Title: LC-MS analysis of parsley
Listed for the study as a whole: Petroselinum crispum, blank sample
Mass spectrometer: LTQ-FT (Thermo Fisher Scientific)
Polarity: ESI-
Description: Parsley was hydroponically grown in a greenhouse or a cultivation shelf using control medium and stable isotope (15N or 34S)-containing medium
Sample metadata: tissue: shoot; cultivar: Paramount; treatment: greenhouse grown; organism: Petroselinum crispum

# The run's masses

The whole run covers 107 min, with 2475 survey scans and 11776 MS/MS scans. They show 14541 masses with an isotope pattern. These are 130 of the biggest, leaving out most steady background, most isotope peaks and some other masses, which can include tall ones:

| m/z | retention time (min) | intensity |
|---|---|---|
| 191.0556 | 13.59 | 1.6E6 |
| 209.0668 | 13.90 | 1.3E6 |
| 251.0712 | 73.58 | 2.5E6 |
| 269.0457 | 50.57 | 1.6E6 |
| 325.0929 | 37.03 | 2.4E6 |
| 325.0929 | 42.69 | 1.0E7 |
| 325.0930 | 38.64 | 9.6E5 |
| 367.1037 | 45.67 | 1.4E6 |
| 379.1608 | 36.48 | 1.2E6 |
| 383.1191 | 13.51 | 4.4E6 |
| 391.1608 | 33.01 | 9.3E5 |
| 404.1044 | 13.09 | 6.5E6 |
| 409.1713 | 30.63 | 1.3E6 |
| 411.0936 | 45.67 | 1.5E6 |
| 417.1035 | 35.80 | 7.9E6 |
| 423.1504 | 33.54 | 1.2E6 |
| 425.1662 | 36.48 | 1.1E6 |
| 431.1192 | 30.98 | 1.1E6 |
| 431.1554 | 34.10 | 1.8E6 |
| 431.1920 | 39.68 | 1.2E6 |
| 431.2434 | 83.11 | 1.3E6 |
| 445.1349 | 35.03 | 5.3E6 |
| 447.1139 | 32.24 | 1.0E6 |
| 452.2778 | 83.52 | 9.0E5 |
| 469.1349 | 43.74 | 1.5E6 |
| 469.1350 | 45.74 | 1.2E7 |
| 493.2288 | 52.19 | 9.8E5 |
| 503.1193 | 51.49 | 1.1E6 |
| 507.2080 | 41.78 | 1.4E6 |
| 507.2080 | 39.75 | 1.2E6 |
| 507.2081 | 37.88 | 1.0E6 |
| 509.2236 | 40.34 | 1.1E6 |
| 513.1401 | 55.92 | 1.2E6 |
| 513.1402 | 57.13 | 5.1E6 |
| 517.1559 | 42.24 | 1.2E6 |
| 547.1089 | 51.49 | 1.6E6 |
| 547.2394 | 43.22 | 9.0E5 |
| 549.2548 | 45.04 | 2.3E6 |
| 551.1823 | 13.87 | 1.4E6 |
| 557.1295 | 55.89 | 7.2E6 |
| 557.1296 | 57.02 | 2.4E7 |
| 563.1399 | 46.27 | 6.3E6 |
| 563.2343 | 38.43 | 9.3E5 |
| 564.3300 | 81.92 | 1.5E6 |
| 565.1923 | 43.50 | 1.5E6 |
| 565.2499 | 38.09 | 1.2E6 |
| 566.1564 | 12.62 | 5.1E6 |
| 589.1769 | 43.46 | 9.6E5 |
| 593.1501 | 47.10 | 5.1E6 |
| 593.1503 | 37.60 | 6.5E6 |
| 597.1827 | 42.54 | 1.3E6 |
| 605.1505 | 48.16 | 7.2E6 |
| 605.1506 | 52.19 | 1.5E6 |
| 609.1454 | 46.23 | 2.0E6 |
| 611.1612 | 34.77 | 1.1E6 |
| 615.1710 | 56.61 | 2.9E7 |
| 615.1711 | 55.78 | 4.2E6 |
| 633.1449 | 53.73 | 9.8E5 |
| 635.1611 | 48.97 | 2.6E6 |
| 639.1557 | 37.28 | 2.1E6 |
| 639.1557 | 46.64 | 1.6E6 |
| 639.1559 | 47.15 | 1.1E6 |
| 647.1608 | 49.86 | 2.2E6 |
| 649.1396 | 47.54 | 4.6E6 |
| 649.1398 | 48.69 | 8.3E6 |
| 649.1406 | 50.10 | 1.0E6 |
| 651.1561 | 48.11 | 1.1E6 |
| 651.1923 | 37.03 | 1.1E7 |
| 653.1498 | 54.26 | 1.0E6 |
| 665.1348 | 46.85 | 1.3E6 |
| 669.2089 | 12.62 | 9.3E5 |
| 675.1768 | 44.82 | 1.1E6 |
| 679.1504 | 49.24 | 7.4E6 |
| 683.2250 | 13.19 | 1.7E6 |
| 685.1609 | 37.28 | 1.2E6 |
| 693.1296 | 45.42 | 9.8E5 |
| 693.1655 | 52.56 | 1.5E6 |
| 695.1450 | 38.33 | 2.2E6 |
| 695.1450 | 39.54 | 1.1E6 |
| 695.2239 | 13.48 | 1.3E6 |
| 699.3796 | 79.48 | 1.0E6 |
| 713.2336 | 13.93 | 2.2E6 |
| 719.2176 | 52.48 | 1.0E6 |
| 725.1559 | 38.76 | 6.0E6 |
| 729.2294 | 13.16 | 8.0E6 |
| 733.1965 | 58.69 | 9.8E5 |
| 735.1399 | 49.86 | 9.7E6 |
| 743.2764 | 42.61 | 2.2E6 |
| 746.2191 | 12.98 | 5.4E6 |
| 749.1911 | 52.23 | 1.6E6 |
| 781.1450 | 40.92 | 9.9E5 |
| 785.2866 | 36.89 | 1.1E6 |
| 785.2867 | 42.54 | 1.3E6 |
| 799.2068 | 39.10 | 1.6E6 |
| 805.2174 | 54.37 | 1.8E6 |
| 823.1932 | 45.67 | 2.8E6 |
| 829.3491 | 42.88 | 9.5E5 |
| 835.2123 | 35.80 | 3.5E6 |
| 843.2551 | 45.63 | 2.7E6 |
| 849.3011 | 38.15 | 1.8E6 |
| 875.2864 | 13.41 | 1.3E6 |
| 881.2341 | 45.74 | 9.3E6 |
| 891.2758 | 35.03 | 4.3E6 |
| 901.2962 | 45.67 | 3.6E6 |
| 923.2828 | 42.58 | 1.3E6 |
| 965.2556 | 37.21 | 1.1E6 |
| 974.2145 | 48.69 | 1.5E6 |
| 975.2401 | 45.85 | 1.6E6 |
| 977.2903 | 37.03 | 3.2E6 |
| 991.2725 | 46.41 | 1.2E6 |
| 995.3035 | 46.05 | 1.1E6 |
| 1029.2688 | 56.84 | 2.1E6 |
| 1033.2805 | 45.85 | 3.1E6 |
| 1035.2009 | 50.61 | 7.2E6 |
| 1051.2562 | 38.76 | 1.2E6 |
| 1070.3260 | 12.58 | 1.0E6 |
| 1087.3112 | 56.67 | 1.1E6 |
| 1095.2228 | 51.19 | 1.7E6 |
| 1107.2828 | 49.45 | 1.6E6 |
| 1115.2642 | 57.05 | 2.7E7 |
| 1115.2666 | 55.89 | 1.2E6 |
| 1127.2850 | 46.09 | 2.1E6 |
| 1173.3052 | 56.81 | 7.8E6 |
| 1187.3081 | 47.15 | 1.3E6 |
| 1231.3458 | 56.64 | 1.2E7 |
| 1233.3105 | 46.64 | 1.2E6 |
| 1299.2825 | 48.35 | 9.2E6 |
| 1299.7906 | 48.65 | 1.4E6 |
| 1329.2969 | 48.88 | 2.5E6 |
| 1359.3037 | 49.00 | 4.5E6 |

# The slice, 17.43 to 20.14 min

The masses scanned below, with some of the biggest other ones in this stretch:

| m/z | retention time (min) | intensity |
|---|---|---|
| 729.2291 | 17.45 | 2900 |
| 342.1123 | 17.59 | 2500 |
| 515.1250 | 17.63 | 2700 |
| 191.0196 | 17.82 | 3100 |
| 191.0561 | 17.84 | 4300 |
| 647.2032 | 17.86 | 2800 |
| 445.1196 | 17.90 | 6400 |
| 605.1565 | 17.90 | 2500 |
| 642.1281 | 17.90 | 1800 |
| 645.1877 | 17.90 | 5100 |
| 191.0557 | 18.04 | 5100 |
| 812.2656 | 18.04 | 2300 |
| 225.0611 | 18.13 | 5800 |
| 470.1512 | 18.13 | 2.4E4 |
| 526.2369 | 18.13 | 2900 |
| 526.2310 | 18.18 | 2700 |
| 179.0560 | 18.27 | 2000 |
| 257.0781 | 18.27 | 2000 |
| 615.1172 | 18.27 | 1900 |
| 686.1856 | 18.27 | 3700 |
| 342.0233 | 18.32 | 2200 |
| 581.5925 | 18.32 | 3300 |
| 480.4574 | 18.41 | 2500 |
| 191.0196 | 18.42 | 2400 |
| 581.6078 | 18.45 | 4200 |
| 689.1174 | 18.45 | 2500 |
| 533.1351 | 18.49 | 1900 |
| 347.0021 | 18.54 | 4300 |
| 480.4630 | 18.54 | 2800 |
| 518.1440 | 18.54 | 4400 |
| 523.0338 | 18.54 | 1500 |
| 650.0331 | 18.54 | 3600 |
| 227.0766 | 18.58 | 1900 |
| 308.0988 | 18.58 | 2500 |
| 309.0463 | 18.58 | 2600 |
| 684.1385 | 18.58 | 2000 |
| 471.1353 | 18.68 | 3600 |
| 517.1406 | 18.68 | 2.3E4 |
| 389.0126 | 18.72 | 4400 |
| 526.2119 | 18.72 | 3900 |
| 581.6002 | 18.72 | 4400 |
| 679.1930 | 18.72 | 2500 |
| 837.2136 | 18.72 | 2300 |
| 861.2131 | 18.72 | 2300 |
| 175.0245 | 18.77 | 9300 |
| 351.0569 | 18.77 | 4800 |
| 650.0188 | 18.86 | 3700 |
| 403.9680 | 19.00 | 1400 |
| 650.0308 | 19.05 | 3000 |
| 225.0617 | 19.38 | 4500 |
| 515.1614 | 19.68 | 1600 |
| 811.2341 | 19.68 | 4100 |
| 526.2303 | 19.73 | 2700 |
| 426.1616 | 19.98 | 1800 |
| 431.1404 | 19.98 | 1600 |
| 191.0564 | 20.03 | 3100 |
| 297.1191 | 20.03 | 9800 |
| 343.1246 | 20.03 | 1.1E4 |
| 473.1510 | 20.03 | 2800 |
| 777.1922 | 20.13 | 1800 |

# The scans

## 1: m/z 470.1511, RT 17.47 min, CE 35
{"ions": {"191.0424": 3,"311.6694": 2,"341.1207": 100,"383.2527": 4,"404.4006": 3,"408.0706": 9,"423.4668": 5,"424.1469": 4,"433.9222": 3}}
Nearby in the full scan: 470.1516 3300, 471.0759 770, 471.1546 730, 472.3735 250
Tentative formulas, best first: C30H20N3O3-, score 0.49.

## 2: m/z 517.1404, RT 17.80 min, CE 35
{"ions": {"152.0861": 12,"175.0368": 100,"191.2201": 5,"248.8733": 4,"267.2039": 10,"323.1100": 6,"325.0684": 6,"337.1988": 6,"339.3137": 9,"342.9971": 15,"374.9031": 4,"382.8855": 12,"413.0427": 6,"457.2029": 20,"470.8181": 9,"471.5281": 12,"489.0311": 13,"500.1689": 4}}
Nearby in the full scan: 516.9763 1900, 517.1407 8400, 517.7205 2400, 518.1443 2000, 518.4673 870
Ion formula probably C18H29O17-. This scan alone may not settle the call. Some main peaks are unassigned, so the spectrum may be mixed.

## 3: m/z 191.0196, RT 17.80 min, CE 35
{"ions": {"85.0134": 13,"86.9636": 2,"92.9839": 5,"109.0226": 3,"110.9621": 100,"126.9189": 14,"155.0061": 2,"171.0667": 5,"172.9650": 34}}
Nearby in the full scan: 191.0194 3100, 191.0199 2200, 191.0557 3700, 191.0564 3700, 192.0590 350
Reads as inorganic or metal-containing ion. The spectrum may be mixed.

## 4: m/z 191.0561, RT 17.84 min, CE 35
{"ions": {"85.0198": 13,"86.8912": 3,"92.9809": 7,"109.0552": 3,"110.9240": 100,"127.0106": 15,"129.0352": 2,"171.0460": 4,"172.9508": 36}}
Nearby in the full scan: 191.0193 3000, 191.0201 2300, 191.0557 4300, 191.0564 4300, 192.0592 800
Ion formula probably C7H11O6-. This scan alone may not settle the call. Some main peaks are unassigned, so the spectrum may be mixed. The spectrum may be mixed.

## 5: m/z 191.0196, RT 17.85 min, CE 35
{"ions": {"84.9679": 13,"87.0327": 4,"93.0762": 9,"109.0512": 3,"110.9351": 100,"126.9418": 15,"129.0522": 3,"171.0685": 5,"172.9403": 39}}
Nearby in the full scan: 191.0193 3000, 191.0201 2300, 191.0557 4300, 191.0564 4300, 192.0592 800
Ion formula probably C6H7O7-. This scan alone may not settle the call. Some main peaks are unassigned, so the spectrum may be mixed. The spectrum may be mixed.

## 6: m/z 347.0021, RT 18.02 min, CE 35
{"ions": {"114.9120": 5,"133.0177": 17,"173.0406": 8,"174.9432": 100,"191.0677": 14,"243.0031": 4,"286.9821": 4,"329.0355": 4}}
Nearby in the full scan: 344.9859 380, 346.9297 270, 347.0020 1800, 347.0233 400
Reads as inorganic or metal-containing ion. This scan alone may not settle the call.

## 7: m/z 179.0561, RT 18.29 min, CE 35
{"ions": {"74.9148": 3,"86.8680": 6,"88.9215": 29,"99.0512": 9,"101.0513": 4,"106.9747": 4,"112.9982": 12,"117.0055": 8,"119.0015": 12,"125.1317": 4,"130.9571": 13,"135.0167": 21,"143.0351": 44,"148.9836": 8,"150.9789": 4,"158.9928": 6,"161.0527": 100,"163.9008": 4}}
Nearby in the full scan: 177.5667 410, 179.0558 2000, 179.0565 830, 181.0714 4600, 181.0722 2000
Ion formula probably C6H11O6-. Some main peaks are unassigned, so the spectrum may be mixed.

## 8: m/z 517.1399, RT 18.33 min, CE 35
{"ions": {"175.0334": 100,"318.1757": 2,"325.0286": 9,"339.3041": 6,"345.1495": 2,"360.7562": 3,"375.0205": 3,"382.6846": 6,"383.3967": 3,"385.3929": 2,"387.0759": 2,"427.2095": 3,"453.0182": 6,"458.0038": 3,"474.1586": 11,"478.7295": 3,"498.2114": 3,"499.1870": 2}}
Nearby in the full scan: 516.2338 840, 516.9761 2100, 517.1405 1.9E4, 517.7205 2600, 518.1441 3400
Ion formula probably C18H29O17-. This scan alone may not settle the call. Some main peaks are unassigned, so the spectrum may be mixed.

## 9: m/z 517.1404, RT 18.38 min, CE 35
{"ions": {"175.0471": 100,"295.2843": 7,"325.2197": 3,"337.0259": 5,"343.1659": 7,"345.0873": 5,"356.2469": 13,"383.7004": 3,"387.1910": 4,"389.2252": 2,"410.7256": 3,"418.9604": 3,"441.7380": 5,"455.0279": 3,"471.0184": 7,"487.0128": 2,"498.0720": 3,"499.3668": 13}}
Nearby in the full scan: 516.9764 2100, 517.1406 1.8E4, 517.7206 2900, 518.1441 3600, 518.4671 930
Ion formula probably C18H29O17-. This scan alone may not settle the call.

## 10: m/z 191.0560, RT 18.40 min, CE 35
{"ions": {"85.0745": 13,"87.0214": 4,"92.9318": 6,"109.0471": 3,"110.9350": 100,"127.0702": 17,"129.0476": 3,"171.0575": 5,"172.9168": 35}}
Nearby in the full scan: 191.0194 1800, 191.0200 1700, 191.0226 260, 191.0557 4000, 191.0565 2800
Ion formula probably C7H11O6-. Some main peaks are unassigned, so the spectrum may be mixed. The spectrum may be mixed.

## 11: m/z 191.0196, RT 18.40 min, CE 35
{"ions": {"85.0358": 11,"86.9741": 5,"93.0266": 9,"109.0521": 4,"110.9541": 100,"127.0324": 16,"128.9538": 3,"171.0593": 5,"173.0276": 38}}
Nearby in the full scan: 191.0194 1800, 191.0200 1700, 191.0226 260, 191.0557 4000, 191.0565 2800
Ion formula probably C6H7O7-. This scan alone may not settle the call. Some main peaks are unassigned, so the spectrum may be mixed. The spectrum may be mixed.

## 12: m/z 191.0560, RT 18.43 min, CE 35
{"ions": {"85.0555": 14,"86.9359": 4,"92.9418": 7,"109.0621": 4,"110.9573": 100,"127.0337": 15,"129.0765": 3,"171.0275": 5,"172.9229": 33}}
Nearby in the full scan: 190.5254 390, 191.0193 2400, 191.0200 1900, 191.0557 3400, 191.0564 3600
Composition C7H11O6-; not identified further. Some main peaks are unassigned, so the spectrum may be mixed. The spectrum may be mixed.

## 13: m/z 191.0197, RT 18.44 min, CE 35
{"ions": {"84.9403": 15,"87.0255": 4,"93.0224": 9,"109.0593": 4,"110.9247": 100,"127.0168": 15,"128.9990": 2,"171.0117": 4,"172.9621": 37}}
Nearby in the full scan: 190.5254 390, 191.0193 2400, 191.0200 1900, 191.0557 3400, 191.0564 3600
Ion formula probably C6H7O7-. This scan alone may not settle the call. Some main peaks are unassigned, so the spectrum may be mixed. The spectrum may be mixed.

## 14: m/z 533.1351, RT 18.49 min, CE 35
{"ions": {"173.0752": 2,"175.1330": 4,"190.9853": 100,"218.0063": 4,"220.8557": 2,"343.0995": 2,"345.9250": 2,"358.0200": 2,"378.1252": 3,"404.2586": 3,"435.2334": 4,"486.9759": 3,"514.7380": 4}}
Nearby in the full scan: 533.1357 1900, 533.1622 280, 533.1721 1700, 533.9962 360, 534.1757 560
Ion formula probably C18H29O18-. This scan alone may not settle the call. Some main peaks are unassigned, so the spectrum may be mixed. The spectrum may be mixed.

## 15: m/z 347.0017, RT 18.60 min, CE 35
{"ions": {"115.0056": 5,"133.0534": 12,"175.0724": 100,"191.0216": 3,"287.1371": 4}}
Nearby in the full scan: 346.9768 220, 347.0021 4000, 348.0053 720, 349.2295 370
Tentative formulas, best first: C11H11N2O7S2-, score 0.14.

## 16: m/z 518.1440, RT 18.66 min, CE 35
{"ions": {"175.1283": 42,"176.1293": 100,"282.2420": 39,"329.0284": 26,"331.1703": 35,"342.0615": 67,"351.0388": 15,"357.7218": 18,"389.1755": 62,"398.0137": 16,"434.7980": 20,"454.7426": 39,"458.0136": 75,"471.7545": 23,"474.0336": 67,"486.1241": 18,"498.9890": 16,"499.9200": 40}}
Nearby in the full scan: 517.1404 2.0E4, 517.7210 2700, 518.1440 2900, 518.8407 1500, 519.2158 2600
Ion formula probably C18H29O17-. What was isolated is the M+1 isotope of that ion. The spectrum may be mixed.

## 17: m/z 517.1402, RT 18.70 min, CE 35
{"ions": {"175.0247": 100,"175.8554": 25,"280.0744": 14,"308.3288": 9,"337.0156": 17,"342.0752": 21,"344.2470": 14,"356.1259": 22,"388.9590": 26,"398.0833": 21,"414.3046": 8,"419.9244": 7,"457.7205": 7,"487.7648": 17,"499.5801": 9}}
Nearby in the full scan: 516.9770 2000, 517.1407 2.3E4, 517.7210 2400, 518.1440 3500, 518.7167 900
Ion formula probably C18H29O17-. This scan alone may not settle the call. Some main peaks are unassigned, so the spectrum may be mixed.

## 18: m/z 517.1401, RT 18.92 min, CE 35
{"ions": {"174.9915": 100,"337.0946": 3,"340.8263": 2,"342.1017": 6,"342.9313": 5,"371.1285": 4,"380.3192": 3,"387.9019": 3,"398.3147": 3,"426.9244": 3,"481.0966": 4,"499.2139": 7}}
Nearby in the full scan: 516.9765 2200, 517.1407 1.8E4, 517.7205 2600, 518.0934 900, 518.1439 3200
Tentative formulas, best first: C23H25N4O8S-, score 0.11.

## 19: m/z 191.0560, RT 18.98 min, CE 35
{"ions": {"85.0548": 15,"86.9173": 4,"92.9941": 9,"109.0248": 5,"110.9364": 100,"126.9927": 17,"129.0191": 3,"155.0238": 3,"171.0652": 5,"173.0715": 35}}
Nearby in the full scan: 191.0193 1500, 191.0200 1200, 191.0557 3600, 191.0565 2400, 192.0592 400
Ion formula probably C7H11O6-. Some main peaks are unassigned, so the spectrum may be mixed. The spectrum may be mixed.

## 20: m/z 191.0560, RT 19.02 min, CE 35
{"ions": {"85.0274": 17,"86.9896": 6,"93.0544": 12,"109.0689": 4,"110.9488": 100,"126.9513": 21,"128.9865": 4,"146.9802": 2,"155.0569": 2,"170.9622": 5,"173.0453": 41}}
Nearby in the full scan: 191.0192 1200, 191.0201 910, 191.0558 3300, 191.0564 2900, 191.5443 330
Ion formula probably C7H11O6-. This scan alone may not settle the call. Some main peaks are unassigned, so the spectrum may be mixed. The spectrum may be mixed.

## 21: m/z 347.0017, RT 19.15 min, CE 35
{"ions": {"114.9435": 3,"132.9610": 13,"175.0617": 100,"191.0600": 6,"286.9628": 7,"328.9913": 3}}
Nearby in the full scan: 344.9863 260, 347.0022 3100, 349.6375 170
Reads as inorganic or metal-containing ion. This scan alone may not settle the call.

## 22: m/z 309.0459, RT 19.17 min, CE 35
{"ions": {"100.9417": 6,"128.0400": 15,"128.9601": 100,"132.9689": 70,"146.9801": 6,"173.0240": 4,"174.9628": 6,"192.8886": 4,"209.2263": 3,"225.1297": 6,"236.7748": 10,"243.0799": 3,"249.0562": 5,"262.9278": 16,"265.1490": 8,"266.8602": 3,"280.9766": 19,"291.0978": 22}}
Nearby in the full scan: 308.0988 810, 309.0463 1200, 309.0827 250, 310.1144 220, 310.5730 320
Reads as inorganic or metal-containing ion.

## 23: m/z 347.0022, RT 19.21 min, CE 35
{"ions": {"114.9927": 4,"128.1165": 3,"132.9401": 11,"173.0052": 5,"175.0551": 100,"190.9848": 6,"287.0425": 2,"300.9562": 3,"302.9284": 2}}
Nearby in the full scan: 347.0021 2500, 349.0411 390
Reads as inorganic or metal-containing ion. This scan alone may not settle the call.

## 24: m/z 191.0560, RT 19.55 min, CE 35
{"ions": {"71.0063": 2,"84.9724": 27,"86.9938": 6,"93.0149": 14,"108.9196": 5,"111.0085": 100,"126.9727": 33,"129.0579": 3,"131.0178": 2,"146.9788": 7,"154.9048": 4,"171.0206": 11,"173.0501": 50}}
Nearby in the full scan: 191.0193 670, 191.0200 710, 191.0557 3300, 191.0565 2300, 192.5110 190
Likely formula C7H12O6 ([M-H]-, ion C7H11O6-). Some main peaks are unassigned, so the spectrum may be mixed. The spectrum may be mixed.

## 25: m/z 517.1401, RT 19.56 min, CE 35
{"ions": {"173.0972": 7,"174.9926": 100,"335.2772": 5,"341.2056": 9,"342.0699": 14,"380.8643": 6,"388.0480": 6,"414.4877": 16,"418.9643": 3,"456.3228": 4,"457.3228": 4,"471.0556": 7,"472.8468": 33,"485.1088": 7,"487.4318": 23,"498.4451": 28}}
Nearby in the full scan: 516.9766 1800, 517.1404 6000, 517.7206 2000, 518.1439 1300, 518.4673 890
Ion formula probably C18H29O17-. This scan alone may not settle the call. Some main peaks are unassigned, so the spectrum may be mixed.

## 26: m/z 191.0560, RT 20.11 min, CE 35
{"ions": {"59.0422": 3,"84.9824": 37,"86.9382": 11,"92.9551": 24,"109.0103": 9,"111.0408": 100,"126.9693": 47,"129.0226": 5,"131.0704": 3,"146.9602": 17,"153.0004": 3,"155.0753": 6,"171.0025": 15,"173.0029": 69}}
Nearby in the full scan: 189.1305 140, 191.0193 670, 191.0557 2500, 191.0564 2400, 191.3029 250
Ion formula probably C7H11O6-. Some main peaks are unassigned, so the spectrum may be mixed. The spectrum may be mixed.

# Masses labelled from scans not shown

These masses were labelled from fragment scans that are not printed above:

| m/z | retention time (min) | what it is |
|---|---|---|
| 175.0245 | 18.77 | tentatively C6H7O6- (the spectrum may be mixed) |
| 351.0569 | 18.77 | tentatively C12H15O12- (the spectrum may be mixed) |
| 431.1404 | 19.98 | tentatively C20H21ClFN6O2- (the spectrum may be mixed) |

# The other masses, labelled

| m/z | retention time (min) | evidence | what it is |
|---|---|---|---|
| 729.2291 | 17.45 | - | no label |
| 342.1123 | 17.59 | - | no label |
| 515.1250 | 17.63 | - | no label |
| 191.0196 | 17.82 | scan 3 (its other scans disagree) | probably an inorganic or metal-containing ion |
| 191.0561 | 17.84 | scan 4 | tentatively C7H11O6- (the spectrum may be mixed) |
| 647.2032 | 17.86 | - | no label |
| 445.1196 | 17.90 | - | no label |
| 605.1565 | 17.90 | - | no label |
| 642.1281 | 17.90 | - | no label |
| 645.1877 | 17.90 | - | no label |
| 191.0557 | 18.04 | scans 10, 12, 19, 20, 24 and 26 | probably C7H12O6 [M-H]- (the spectrum may be mixed) |
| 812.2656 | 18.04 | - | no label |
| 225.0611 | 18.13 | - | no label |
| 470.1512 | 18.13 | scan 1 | no label |
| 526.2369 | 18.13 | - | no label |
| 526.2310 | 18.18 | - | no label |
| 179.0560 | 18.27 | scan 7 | tentatively C6H11O6- (the spectrum may be mixed) |
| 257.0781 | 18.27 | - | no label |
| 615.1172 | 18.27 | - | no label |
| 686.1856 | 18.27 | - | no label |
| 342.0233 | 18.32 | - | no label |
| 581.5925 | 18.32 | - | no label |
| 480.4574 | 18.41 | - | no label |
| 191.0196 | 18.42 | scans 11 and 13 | tentatively C6H7O7- (the spectrum may be mixed) |
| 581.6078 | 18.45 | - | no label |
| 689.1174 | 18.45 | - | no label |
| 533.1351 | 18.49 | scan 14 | tentatively C18H29O18- (the spectrum may be mixed) |
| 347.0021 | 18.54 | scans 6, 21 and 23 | probably an inorganic or metal-containing ion |
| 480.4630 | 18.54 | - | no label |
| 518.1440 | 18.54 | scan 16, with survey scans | probably an isotope peak of 517.1406 |
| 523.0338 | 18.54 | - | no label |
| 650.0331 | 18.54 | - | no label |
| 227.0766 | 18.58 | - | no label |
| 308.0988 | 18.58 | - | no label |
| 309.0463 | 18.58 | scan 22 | probably an inorganic or metal-containing ion |
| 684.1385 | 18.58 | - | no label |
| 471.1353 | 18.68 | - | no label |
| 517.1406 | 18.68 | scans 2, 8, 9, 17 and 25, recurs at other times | tentatively C18H29O17- (the spectrum may be mixed) (perhaps background, or a peak's tail) |
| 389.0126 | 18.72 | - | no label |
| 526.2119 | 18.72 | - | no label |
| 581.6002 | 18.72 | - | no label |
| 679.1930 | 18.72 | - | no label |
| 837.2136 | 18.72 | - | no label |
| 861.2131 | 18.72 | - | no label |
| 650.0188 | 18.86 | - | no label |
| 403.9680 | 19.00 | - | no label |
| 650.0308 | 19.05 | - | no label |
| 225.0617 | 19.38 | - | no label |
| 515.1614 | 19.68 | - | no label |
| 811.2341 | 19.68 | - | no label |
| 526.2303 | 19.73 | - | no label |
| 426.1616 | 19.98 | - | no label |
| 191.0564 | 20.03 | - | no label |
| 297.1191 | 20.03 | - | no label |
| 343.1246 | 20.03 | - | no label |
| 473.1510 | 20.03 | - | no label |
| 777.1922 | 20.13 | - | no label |